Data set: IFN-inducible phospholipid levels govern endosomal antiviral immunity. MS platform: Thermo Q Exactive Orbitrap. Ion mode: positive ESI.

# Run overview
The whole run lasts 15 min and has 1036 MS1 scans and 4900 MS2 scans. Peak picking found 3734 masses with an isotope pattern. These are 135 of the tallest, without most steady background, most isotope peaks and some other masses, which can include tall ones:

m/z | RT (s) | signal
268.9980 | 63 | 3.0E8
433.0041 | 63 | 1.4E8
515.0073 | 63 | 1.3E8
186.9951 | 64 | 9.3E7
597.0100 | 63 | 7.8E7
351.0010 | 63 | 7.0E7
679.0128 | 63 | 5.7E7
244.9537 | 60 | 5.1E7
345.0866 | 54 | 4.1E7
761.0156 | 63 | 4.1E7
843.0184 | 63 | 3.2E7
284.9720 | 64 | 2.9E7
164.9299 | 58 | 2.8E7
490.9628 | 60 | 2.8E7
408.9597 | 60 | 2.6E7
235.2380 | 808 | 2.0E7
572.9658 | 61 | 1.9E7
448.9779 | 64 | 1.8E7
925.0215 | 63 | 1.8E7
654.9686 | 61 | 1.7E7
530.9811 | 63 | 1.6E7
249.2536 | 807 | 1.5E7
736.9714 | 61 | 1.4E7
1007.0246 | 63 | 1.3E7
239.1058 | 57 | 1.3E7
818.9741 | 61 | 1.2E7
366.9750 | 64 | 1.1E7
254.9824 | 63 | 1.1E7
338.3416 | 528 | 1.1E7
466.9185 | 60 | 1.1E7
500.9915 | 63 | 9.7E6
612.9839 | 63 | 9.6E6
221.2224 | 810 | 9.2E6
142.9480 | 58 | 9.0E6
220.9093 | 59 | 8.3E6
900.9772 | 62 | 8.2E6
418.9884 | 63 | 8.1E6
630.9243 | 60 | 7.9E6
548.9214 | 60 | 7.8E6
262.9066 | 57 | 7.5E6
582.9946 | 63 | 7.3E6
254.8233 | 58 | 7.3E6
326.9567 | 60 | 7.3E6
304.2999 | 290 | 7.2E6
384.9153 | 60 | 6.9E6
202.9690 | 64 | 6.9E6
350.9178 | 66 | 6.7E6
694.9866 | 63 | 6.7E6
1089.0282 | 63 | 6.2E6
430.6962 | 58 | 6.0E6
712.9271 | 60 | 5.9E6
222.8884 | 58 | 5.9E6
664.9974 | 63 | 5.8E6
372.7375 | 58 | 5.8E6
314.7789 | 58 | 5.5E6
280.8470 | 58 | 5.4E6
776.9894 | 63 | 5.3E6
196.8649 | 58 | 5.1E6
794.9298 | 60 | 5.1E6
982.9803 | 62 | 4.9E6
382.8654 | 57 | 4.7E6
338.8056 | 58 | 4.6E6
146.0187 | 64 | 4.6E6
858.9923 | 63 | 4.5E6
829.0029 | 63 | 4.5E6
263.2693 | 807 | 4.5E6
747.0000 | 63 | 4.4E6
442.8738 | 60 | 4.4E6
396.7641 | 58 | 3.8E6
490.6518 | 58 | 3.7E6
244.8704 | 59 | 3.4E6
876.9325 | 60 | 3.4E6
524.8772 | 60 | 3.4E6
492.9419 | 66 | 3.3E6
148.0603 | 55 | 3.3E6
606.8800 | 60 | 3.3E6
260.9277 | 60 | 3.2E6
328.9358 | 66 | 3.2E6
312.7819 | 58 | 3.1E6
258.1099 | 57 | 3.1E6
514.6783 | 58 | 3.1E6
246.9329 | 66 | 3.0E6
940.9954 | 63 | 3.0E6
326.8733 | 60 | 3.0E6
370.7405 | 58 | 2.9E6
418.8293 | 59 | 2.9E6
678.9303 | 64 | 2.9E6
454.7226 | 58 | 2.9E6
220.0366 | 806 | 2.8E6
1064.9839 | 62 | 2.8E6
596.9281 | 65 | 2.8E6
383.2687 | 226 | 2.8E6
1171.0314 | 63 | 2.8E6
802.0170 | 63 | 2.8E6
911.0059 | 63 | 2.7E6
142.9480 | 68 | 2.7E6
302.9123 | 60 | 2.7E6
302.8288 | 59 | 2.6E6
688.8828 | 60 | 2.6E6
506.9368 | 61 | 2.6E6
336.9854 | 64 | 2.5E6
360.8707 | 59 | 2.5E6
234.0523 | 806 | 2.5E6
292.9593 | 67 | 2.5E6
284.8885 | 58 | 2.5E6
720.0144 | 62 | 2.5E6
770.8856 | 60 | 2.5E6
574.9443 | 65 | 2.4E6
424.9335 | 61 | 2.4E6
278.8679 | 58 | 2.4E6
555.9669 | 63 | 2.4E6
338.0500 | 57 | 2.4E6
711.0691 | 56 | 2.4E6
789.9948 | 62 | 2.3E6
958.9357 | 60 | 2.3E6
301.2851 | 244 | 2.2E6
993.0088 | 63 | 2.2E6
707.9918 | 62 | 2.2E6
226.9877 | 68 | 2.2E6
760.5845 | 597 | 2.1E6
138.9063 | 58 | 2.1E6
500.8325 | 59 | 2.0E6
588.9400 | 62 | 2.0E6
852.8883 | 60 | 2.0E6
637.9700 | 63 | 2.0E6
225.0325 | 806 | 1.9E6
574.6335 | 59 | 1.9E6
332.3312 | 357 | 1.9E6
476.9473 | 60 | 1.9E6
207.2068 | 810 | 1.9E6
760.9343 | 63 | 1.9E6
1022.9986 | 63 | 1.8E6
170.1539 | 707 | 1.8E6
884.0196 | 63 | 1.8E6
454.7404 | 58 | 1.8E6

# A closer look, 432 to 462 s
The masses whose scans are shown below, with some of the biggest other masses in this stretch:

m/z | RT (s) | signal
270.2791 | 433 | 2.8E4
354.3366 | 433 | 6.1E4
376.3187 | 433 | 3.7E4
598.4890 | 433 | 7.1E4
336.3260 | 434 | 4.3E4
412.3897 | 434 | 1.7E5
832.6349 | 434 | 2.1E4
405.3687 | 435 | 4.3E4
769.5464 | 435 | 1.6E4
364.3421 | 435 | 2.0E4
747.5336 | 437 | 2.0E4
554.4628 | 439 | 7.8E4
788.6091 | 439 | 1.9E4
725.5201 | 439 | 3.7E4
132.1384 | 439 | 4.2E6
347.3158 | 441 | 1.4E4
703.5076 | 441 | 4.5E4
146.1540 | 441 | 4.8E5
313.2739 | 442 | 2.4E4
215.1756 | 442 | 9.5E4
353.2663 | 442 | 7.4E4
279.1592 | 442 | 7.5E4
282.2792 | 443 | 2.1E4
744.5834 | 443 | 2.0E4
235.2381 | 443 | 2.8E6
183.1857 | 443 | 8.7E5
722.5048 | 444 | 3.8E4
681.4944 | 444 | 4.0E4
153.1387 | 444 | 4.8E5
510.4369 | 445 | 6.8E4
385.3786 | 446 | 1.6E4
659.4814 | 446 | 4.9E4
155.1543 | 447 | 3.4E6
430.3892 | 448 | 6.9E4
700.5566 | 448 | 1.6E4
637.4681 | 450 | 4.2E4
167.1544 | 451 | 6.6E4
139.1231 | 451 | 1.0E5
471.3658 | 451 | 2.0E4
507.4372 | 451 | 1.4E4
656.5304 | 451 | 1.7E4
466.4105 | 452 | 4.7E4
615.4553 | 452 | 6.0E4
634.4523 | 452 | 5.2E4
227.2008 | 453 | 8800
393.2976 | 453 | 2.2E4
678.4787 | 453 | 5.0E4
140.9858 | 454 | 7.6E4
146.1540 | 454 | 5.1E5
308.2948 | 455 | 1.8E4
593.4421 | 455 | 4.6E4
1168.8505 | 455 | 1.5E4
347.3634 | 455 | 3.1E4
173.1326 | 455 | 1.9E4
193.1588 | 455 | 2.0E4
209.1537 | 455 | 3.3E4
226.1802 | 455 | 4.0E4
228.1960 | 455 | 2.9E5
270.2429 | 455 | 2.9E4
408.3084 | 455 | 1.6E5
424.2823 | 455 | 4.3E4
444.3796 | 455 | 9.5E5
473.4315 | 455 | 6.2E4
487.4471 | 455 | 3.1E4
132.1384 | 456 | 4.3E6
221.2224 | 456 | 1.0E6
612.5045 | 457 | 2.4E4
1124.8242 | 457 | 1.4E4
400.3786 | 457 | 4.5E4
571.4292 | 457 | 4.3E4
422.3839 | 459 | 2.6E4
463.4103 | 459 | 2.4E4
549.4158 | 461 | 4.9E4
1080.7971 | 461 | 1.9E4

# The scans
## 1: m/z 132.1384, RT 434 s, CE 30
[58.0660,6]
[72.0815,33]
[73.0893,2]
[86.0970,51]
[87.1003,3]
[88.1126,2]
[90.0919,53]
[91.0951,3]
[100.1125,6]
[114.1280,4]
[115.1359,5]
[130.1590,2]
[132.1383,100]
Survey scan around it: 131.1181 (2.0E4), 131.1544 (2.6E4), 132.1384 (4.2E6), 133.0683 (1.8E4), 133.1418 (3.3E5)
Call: Composition C7H18NO+; not identified further. Confidence 1.00.
Peaks:
58.0660: C3H8N+ loss of C4H10O
72.0815: C4H10N+ loss of C3H8O
86.0970: C5H12N+ loss of C2H6O
88.1126: C5H14N+ loss of C2H4O
90.0919: C4H12NO+ loss of C3H6
100.1125: C6H14N+ loss of CH4O
114.1280: C7H16N+ loss of H2O
132.1383: C7H18NO+ precursor

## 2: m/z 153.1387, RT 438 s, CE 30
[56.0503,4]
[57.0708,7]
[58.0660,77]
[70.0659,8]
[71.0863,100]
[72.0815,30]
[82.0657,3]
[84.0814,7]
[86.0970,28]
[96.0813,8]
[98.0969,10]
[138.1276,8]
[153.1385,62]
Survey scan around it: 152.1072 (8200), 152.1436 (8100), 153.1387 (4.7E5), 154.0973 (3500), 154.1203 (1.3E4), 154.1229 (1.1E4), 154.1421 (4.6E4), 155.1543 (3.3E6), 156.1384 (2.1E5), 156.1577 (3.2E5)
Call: Composition C9H17N2+; not identified further. Confidence 0.99.
Peaks:
57.0708: C4H9+ loss of C5H8N2
58.0660: C3H8N+ loss of C6H9N
70.0659: C4H8N+ loss of C5H9N
71.0863: C5H11+ loss of C4H6N2
72.0815: C4H10N+ loss of C5H7N
84.0814: C5H10N+ loss of C4H7N
86.0970: C5H12N+ loss of C4H5N
96.0813: C6H10N+ loss of C3H7N
98.0969: C6H12N+ loss of C3H5N
153.1385: C9H17N2+ precursor

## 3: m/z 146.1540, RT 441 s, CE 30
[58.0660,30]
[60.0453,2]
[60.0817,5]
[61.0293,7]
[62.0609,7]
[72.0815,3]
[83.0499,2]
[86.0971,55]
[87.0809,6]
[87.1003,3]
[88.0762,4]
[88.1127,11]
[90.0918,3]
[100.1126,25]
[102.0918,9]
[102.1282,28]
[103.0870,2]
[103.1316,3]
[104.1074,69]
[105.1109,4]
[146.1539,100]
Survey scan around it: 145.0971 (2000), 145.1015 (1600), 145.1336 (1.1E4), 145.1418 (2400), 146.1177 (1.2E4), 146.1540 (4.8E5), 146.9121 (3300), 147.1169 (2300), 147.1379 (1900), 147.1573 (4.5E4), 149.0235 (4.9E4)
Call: Composition C8H20NO+; not identified further. Confidence 0.93.
Peaks:
58.0660: C3H8N+ loss of C5H12O
60.0817: C3H10N+ loss of C5H10O
62.0609: C2H8NO+ loss of C6H12
72.0815: C4H10N+ loss of C4H10O
86.0971: C5H12N+ loss of C3H8O
87.0809: C5H11O+ loss of C3H9N
88.0762: C4H10NO+ loss of C4H10
88.1127: C5H14N+ loss of C3H6O
100.1126: C6H14N+ loss of C2H6O
102.0918: C5H12NO+ loss of C3H8
102.1282: C6H16N+ loss of C2H4O
104.1074: C5H14NO+ loss of C3H6
146.1539: C8H20NO+ precursor

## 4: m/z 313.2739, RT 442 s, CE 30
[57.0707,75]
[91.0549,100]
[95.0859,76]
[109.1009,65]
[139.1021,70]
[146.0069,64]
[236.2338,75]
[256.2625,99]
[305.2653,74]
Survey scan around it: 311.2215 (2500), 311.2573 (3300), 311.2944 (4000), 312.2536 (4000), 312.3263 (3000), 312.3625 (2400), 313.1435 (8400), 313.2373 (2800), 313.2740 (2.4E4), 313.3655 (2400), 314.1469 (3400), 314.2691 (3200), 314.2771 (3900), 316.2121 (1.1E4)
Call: Ion formula probably C19H37O3+.

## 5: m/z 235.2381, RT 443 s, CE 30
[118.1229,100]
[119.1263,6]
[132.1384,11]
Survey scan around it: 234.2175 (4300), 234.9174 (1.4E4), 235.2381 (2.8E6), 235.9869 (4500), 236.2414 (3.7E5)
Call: Ion formula probably C12H31N2O2+. The call may need more than this one scan. Confidence 0.67.
Peaks:
118.1229: C6H16NO+ loss of C6H15NO
132.1384: C7H18NO+ loss of C5H13NO

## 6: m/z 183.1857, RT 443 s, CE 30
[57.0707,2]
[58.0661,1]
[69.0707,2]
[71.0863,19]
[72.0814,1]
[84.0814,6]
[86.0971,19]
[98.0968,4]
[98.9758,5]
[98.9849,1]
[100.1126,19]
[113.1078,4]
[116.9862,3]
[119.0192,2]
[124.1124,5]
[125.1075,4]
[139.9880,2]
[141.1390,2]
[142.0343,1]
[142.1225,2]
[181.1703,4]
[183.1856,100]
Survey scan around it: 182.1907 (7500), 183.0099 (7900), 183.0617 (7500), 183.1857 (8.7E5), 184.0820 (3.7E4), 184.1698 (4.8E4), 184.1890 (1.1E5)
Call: Composition C11H23N2+; not identified further. Confidence 0.99.
Peaks:
57.0707: C4H9+ loss of C7H14N2
58.0661: C3H8N+ loss of C8H15N
69.0707: C5H9+ loss of C6H14N2
71.0863: C5H11+ loss of C6H12N2
72.0814: C4H10N+ loss of C7H13N
84.0814: C5H10N+ loss of C6H13N
86.0971: C5H12N+ loss of C6H11N
98.0968: C6H12N+ loss of C5H11N
100.1126: C6H14N+ loss of C5H9N
113.1078: C6H13N2+ loss of C5H10
124.1124: C8H14N+ loss of C3H9N
125.1075: C7H13N2+ loss of C4H10
141.1390: C8H17N2+ loss of C3H6
183.1856: C11H23N2+ precursor

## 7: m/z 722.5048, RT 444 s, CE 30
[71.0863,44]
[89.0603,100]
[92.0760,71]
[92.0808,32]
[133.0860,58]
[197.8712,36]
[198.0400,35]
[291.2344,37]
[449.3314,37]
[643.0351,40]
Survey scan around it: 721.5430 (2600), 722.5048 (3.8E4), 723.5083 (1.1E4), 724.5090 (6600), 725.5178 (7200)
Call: Ion formula probably C37H72NO12+.

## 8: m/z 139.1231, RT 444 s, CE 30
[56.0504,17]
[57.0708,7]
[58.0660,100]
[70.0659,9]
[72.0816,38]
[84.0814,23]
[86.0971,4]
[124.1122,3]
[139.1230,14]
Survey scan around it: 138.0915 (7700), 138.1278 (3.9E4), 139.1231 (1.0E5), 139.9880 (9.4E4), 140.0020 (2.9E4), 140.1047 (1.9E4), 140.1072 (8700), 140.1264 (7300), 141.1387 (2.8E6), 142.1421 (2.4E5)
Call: Composition C8H15N2+; not identified further. Confidence 1.00.
Peaks:
56.0504: C3H6N+ loss of C5H9N
57.0708: C4H9+ loss of C4H6N2
58.0660: C3H8N+ loss of C5H7N
70.0659: C4H8N+ loss of C4H7N
72.0816: C4H10N+ loss of C4H5N
84.0814: C5H10N+ loss of C3H5N
86.0971: C5H12N+ loss of C3H3N
139.1230: C8H15N2+ precursor

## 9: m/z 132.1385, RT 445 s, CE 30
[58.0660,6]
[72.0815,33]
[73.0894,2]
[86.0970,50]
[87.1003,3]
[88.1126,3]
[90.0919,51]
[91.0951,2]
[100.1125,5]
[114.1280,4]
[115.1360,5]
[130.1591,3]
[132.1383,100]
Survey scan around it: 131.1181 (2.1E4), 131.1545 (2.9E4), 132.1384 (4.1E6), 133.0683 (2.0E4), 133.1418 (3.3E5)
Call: Composition C7H18NO+; not identified further. Confidence 1.00.
Peaks:
58.0660: C3H8N+ loss of C4H10O
72.0815: C4H10N+ loss of C3H8O
86.0970: C5H12N+ loss of C2H6O
88.1126: C5H14N+ loss of C2H4O
90.0919: C4H12NO+ loss of C3H6
100.1125: C6H14N+ loss of CH4O
114.1280: C7H16N+ loss of H2O
132.1383: C7H18NO+ precursor

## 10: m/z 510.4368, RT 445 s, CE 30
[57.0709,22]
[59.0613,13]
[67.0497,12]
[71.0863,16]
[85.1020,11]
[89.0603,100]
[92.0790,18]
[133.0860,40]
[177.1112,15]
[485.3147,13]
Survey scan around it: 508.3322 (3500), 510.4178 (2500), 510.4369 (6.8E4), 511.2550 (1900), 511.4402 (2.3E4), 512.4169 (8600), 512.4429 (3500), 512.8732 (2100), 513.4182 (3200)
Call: Tentatively CCCCCCCCCCCCCCCOCCOCCOCCOCCOCCOCCO or a related isomer (C27H56O7, [M+NH4]+). Confidence 0.63.
Peaks:
57.0709: C4H9+
71.0863: C5H11+
85.1020: C6H13+

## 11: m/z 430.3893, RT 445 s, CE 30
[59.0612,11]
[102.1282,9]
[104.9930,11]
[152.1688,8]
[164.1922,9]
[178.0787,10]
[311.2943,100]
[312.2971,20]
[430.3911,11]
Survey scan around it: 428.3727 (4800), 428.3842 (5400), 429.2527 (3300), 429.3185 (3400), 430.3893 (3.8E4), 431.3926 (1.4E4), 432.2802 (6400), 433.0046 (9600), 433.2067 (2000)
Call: Ion formula probably C25H52NO4+.

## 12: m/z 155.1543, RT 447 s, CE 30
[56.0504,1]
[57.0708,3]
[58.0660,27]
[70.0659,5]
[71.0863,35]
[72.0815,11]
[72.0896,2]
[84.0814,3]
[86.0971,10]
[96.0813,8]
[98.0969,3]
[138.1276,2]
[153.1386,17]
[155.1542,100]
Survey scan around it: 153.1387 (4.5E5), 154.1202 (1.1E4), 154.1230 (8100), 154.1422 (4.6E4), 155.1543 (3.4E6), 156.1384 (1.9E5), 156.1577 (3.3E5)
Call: Composition C9H19N2+; not identified further. Confidence 0.98.
Peaks:
56.0504: C3H6N+ loss of C6H13N
57.0708: C4H9+ loss of C5H10N2
58.0660: C3H8N+ loss of C6H11N
70.0659: C4H8N+ loss of C5H11N
71.0863: C5H11+ loss of C4H8N2
72.0815: C4H10N+ loss of C5H9N
84.0814: C5H10N+ loss of C4H9N
86.0971: C5H12N+ loss of C4H7N
96.0813: C6H10N+ loss of C3H9N
98.0969: C6H12N+ loss of C3H7N
138.1276: C9H16N+ loss of NH3
155.1542: C9H19N2+ precursor

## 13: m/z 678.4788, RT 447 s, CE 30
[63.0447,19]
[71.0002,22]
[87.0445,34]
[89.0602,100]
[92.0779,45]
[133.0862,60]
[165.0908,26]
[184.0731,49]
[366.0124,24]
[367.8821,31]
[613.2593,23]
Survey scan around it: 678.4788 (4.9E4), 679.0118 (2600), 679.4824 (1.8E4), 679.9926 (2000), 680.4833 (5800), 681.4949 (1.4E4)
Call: By mass alone: 133.0862 C6H13O3+, 89.0602 C4H9O2+, 87.0445 C4H7O2+, 63.0447 C2H7O2+.

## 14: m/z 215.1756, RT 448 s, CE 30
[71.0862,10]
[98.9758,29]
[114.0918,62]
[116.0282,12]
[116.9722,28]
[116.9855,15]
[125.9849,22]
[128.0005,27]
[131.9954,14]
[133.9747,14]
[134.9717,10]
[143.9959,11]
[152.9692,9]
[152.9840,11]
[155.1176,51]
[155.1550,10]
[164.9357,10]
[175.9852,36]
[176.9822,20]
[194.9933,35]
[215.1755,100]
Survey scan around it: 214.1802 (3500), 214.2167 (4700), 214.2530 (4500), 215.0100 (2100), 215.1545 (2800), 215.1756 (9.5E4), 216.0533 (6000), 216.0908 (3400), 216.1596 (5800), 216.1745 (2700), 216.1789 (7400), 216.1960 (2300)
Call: Ion formula probably C11H23N2O2+. The call may need more than this one scan. Much of the strong signal is not assigned to this ion.

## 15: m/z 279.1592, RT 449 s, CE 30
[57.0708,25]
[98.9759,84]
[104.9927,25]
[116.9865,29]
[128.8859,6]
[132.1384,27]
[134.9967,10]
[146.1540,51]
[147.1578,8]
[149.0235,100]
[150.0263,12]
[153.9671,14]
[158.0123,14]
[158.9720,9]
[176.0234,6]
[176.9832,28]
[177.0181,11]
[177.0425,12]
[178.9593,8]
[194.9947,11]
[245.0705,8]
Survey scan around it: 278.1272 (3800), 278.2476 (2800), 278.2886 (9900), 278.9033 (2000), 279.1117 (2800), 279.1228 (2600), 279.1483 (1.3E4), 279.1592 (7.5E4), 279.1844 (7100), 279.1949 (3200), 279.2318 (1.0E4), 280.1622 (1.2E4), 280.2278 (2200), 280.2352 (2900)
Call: Tentatively Dibutyl phthalate, CCCCOC(=O)c1ccccc1C(=O)OCCCC or a related isomer (C16H22O4, [M+H]+). Much of the strong signal is not assigned to this ion.

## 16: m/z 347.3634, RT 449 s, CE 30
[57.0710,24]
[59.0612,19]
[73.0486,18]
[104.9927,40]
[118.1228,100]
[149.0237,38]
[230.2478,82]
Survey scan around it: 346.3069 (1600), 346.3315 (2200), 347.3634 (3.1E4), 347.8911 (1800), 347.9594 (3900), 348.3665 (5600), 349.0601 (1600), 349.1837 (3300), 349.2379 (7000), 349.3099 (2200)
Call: By mass alone: 118.1228 C6H16NO+.

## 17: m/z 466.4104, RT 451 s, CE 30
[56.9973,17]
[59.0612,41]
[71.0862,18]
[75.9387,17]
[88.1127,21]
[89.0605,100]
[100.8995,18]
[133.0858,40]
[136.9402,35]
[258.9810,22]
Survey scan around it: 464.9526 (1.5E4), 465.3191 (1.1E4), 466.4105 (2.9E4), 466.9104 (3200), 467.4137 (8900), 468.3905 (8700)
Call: By mass alone: 89.0605 C4H9O2+, 88.1127 C5H14N+, 71.0862 C5H11+, 56.9973 C2HO2+.

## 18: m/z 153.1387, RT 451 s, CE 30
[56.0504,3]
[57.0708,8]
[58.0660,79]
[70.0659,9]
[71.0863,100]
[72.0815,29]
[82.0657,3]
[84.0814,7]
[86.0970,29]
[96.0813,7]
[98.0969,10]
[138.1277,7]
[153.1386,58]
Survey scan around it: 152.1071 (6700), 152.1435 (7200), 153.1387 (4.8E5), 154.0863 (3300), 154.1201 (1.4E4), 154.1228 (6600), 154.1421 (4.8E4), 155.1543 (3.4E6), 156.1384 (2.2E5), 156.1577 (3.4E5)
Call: Composition C9H17N2+; not identified further. Confidence 0.99.
Peaks:
57.0708: C4H9+ loss of C5H8N2
58.0660: C3H8N+ loss of C6H9N
70.0659: C4H8N+ loss of C5H9N
71.0863: C5H11+ loss of C4H6N2
72.0815: C4H10N+ loss of C5H7N
84.0814: C5H10N+ loss of C4H7N
86.0970: C5H12N+ loss of C4H5N
96.0813: C6H10N+ loss of C3H7N
98.0969: C6H12N+ loss of C3H5N
153.1386: C9H17N2+ precursor

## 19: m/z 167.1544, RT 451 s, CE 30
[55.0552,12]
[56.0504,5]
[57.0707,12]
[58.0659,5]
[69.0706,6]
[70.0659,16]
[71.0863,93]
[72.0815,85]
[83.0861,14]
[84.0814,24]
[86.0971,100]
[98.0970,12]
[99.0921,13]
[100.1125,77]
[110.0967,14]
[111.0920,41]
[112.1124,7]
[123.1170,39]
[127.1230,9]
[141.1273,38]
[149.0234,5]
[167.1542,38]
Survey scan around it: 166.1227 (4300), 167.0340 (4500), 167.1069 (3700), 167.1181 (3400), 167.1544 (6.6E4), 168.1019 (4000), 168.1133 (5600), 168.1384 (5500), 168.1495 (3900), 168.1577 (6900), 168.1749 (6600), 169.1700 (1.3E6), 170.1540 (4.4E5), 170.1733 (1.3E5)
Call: Composition C10H19N2+; not identified further. Confidence 0.93.
Peaks:
55.0552: C4H7+ loss of C6H12N2
56.0504: C3H6N+ loss of C7H13N
57.0707: C4H9+ loss of C6H10N2
58.0659: C3H8N+ loss of C7H11N
69.0706: C5H9+ loss of C5H10N2
70.0659: C4H8N+ loss of C6H11N
71.0863: C5H11+ loss of C5H8N2
72.0815: C4H10N+ loss of C6H9N
83.0861: C6H11+ loss of C4H8N2
84.0814: C5H10N+ loss of C5H9N
86.0971: C5H12N+ loss of C5H7N
98.0970: C6H12N+ loss of C4H7N
99.0921: C5H11N2+ loss of C5H8
100.1125: C6H14N+ loss of C4H5N
110.0967: C7H12N+ loss of C3H7N
111.0920: C6H11N2+ loss of C4H8
112.1124: C7H14N+ loss of C3H5N
123.1170: C9H15+ loss of CH4N2
127.1230: C7H15N2+ loss of C3H4
167.1542: C10H19N2+ precursor

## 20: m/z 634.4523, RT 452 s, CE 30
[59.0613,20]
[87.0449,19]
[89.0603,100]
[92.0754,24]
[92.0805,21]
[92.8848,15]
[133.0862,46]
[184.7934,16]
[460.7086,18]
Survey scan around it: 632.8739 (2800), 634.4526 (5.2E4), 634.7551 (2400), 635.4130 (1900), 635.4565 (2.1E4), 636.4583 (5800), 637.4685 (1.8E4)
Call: [M+NH4]+ of C33H60O10: Nonoxynol-9, CCCCCCCCCc1ccc(OCCOCCOCCOCCOCCOCCOCCOCCOCCO)cc1, or an isomer much like it. Confidence 0.92.
Ranked candidates for C33H60O10 [M+NH4]+:
0.42 Nonoxynol-9, CCCCCCCCCc1ccc(OCCOCCOCCOCCOCCOCCOCCOCCOCCO)cc1
0.58 not listed
Peaks:
87.0449: C4H7O2+
89.0603: C4H9O2+
133.0862: C6H13O3+

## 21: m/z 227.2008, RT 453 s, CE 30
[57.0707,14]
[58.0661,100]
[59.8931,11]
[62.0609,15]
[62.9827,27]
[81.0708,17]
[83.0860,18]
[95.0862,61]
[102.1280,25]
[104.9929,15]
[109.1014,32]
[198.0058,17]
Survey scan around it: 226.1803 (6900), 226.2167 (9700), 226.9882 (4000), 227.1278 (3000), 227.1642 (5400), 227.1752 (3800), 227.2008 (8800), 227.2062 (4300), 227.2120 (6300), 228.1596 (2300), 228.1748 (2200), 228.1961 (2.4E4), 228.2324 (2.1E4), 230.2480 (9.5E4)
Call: Ion formula probably C14H27O2+. Much of the strong signal is not assigned to this ion. The spectrum may be mixed.

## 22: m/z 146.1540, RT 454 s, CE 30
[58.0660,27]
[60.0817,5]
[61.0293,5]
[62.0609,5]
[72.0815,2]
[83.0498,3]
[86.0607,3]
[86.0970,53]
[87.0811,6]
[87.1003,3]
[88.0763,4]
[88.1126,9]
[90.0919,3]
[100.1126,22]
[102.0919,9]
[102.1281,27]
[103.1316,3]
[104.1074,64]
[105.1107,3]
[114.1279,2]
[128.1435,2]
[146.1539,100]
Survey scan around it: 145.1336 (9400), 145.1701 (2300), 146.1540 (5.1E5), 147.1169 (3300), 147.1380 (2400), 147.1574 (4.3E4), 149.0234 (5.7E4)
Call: Composition C8H20NO+; not identified further. Confidence 0.93.
Peaks:
58.0660: C3H8N+ loss of C5H12O
60.0817: C3H10N+ loss of C5H10O
62.0609: C2H8NO+ loss of C6H12
86.0970: C5H12N+ loss of C3H8O
87.0811: C5H11O+ loss of C3H9N
88.0763: C4H10NO+ loss of C4H10
88.1126: C5H14N+ loss of C3H6O
90.0919: C4H12NO+ loss of C4H8
100.1126: C6H14N+ loss of C2H6O
102.0919: C5H12NO+ loss of C3H8
102.1281: C6H16N+ loss of C2H4O
104.1074: C5H14NO+ loss of C3H6
146.1539: C8H20NO+ precursor

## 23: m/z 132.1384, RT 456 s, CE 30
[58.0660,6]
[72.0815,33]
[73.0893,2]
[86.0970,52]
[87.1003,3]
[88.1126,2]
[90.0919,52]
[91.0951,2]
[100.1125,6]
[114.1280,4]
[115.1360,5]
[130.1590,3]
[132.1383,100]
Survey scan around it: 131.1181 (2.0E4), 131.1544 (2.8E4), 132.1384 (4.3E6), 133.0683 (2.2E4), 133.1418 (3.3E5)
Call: Composition C7H18NO+; not identified further. Confidence 1.00.
Peaks:
58.0660: C3H8N+ loss of C4H10O
72.0815: C4H10N+ loss of C3H8O
86.0970: C5H12N+ loss of C2H6O
88.1126: C5H14N+ loss of C2H4O
90.0919: C4H12NO+ loss of C3H6
100.1125: C6H14N+ loss of CH4O
114.1280: C7H16N+ loss of H2O
132.1383: C7H18NO+ precursor

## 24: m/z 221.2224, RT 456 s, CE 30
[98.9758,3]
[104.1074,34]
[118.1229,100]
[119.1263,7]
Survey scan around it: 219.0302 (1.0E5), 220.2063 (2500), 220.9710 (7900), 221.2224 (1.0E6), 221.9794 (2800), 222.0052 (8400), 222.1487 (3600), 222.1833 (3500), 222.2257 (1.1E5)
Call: By mass alone: 118.1229 C6H16NO+, 104.1074 C5H14NO+.

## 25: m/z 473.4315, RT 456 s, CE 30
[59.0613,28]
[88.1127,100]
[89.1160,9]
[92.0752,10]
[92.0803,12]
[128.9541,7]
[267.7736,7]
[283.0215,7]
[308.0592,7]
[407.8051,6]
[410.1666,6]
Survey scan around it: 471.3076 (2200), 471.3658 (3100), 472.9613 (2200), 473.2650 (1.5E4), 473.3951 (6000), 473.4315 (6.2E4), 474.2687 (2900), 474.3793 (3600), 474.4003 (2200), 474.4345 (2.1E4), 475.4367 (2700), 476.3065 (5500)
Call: By mass alone: 88.1127 C5H14N+. Formula candidates: C27H57N2O4+ 0.13.

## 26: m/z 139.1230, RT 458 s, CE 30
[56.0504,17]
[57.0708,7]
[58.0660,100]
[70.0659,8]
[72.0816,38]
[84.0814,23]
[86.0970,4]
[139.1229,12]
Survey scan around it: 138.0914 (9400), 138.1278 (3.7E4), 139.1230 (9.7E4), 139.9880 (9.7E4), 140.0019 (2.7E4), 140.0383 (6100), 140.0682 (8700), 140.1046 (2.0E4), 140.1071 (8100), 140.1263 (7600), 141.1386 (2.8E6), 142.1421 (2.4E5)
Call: Composition C8H15N2+; not identified further. Confidence 1.00.
Peaks:
56.0504: C3H6N+ loss of C5H9N
57.0708: C4H9+ loss of C4H6N2
58.0660: C3H8N+ loss of C5H7N
70.0659: C4H8N+ loss of C4H7N
72.0816: C4H10N+ loss of C4H5N
84.0814: C5H10N+ loss of C3H5N
86.0970: C5H12N+ loss of C3H3N
139.1229: C8H15N2+ precursor

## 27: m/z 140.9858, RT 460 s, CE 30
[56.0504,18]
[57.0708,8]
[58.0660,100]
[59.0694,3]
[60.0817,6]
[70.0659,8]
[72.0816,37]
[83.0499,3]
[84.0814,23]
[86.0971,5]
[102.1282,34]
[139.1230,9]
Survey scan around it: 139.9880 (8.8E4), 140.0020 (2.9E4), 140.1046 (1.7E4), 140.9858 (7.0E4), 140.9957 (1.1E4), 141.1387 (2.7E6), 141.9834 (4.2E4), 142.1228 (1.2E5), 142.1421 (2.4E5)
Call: No confident match or formula. The spectrum may be mixed.

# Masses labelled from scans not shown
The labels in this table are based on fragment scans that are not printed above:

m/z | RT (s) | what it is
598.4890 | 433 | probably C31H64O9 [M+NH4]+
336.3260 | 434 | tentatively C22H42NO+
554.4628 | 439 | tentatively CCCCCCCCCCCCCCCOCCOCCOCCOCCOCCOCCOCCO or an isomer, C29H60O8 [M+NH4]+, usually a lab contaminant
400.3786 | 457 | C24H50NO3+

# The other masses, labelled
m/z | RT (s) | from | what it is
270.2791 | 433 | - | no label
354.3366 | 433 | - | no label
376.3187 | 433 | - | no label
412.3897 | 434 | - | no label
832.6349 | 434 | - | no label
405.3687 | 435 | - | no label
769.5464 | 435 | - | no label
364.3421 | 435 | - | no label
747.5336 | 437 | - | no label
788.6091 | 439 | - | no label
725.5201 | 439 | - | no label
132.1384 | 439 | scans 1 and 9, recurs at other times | C7H18NO+ (perhaps background, or a peak's tail)
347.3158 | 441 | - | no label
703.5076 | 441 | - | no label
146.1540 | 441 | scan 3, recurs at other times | C8H20NO+ (perhaps background, or a peak's tail)
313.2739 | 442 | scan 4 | tentatively C19H37O3+
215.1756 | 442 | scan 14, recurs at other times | tentatively C11H23N2O2+ (the spectrum may be mixed) (perhaps background, or a peak's tail)
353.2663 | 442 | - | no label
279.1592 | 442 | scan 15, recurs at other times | tentatively Dibutyl phthalate or an isomer, C16H22O4 [M+H]+ (the spectrum may be mixed), usually a lab contaminant (perhaps background, or a peak's tail)
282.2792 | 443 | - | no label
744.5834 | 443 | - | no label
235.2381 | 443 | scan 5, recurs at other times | tentatively C12H31N2O2+ (perhaps background, or a peak's tail)
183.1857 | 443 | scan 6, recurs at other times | C11H23N2+ (perhaps background, or a peak's tail)
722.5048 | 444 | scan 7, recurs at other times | tentatively C37H72NO12+ (perhaps background, or a peak's tail)
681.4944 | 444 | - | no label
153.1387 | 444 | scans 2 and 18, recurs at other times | C9H17N2+ (perhaps background, or a peak's tail)
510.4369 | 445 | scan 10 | tentatively CCCCCCCCCCCCCCCOCCOCCOCCOCCOCCOCCO or an isomer, C27H56O7 [M+NH4]+, usually a lab contaminant
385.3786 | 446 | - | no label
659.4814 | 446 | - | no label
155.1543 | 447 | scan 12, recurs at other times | C9H19N2+ (perhaps background, or a peak's tail)
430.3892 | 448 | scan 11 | tentatively C25H52NO4+
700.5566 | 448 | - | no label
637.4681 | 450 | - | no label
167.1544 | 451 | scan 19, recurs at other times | C10H19N2+ (perhaps background, or a peak's tail)
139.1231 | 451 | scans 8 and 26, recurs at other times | C8H15N2+ (perhaps background, or a peak's tail)
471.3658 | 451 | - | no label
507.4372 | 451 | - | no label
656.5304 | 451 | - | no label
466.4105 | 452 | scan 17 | no label
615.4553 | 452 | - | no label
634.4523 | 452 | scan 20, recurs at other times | Nonoxynol-9 or an isomer, C33H60O10 [M+NH4]+, usually a lab contaminant (perhaps background, or a peak's tail)
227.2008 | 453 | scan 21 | tentatively C14H27O2+ (the spectrum may be mixed)
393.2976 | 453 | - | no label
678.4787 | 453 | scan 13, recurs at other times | no label (perhaps background, or a peak's tail)
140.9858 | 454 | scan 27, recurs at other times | no label (perhaps background, or a peak's tail)
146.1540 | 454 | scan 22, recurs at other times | C8H20NO+ (perhaps background, or a peak's tail)
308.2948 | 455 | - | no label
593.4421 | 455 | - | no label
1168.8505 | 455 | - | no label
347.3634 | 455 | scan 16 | no label
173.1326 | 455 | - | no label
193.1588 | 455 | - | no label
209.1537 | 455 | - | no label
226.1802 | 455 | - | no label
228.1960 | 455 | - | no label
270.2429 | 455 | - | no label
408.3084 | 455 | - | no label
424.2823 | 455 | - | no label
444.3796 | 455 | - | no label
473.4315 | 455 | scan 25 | no label
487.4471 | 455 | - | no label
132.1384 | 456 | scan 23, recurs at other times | C7H18NO+ (perhaps background, or a peak's tail)
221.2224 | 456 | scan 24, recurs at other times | no label (perhaps background, or a peak's tail)
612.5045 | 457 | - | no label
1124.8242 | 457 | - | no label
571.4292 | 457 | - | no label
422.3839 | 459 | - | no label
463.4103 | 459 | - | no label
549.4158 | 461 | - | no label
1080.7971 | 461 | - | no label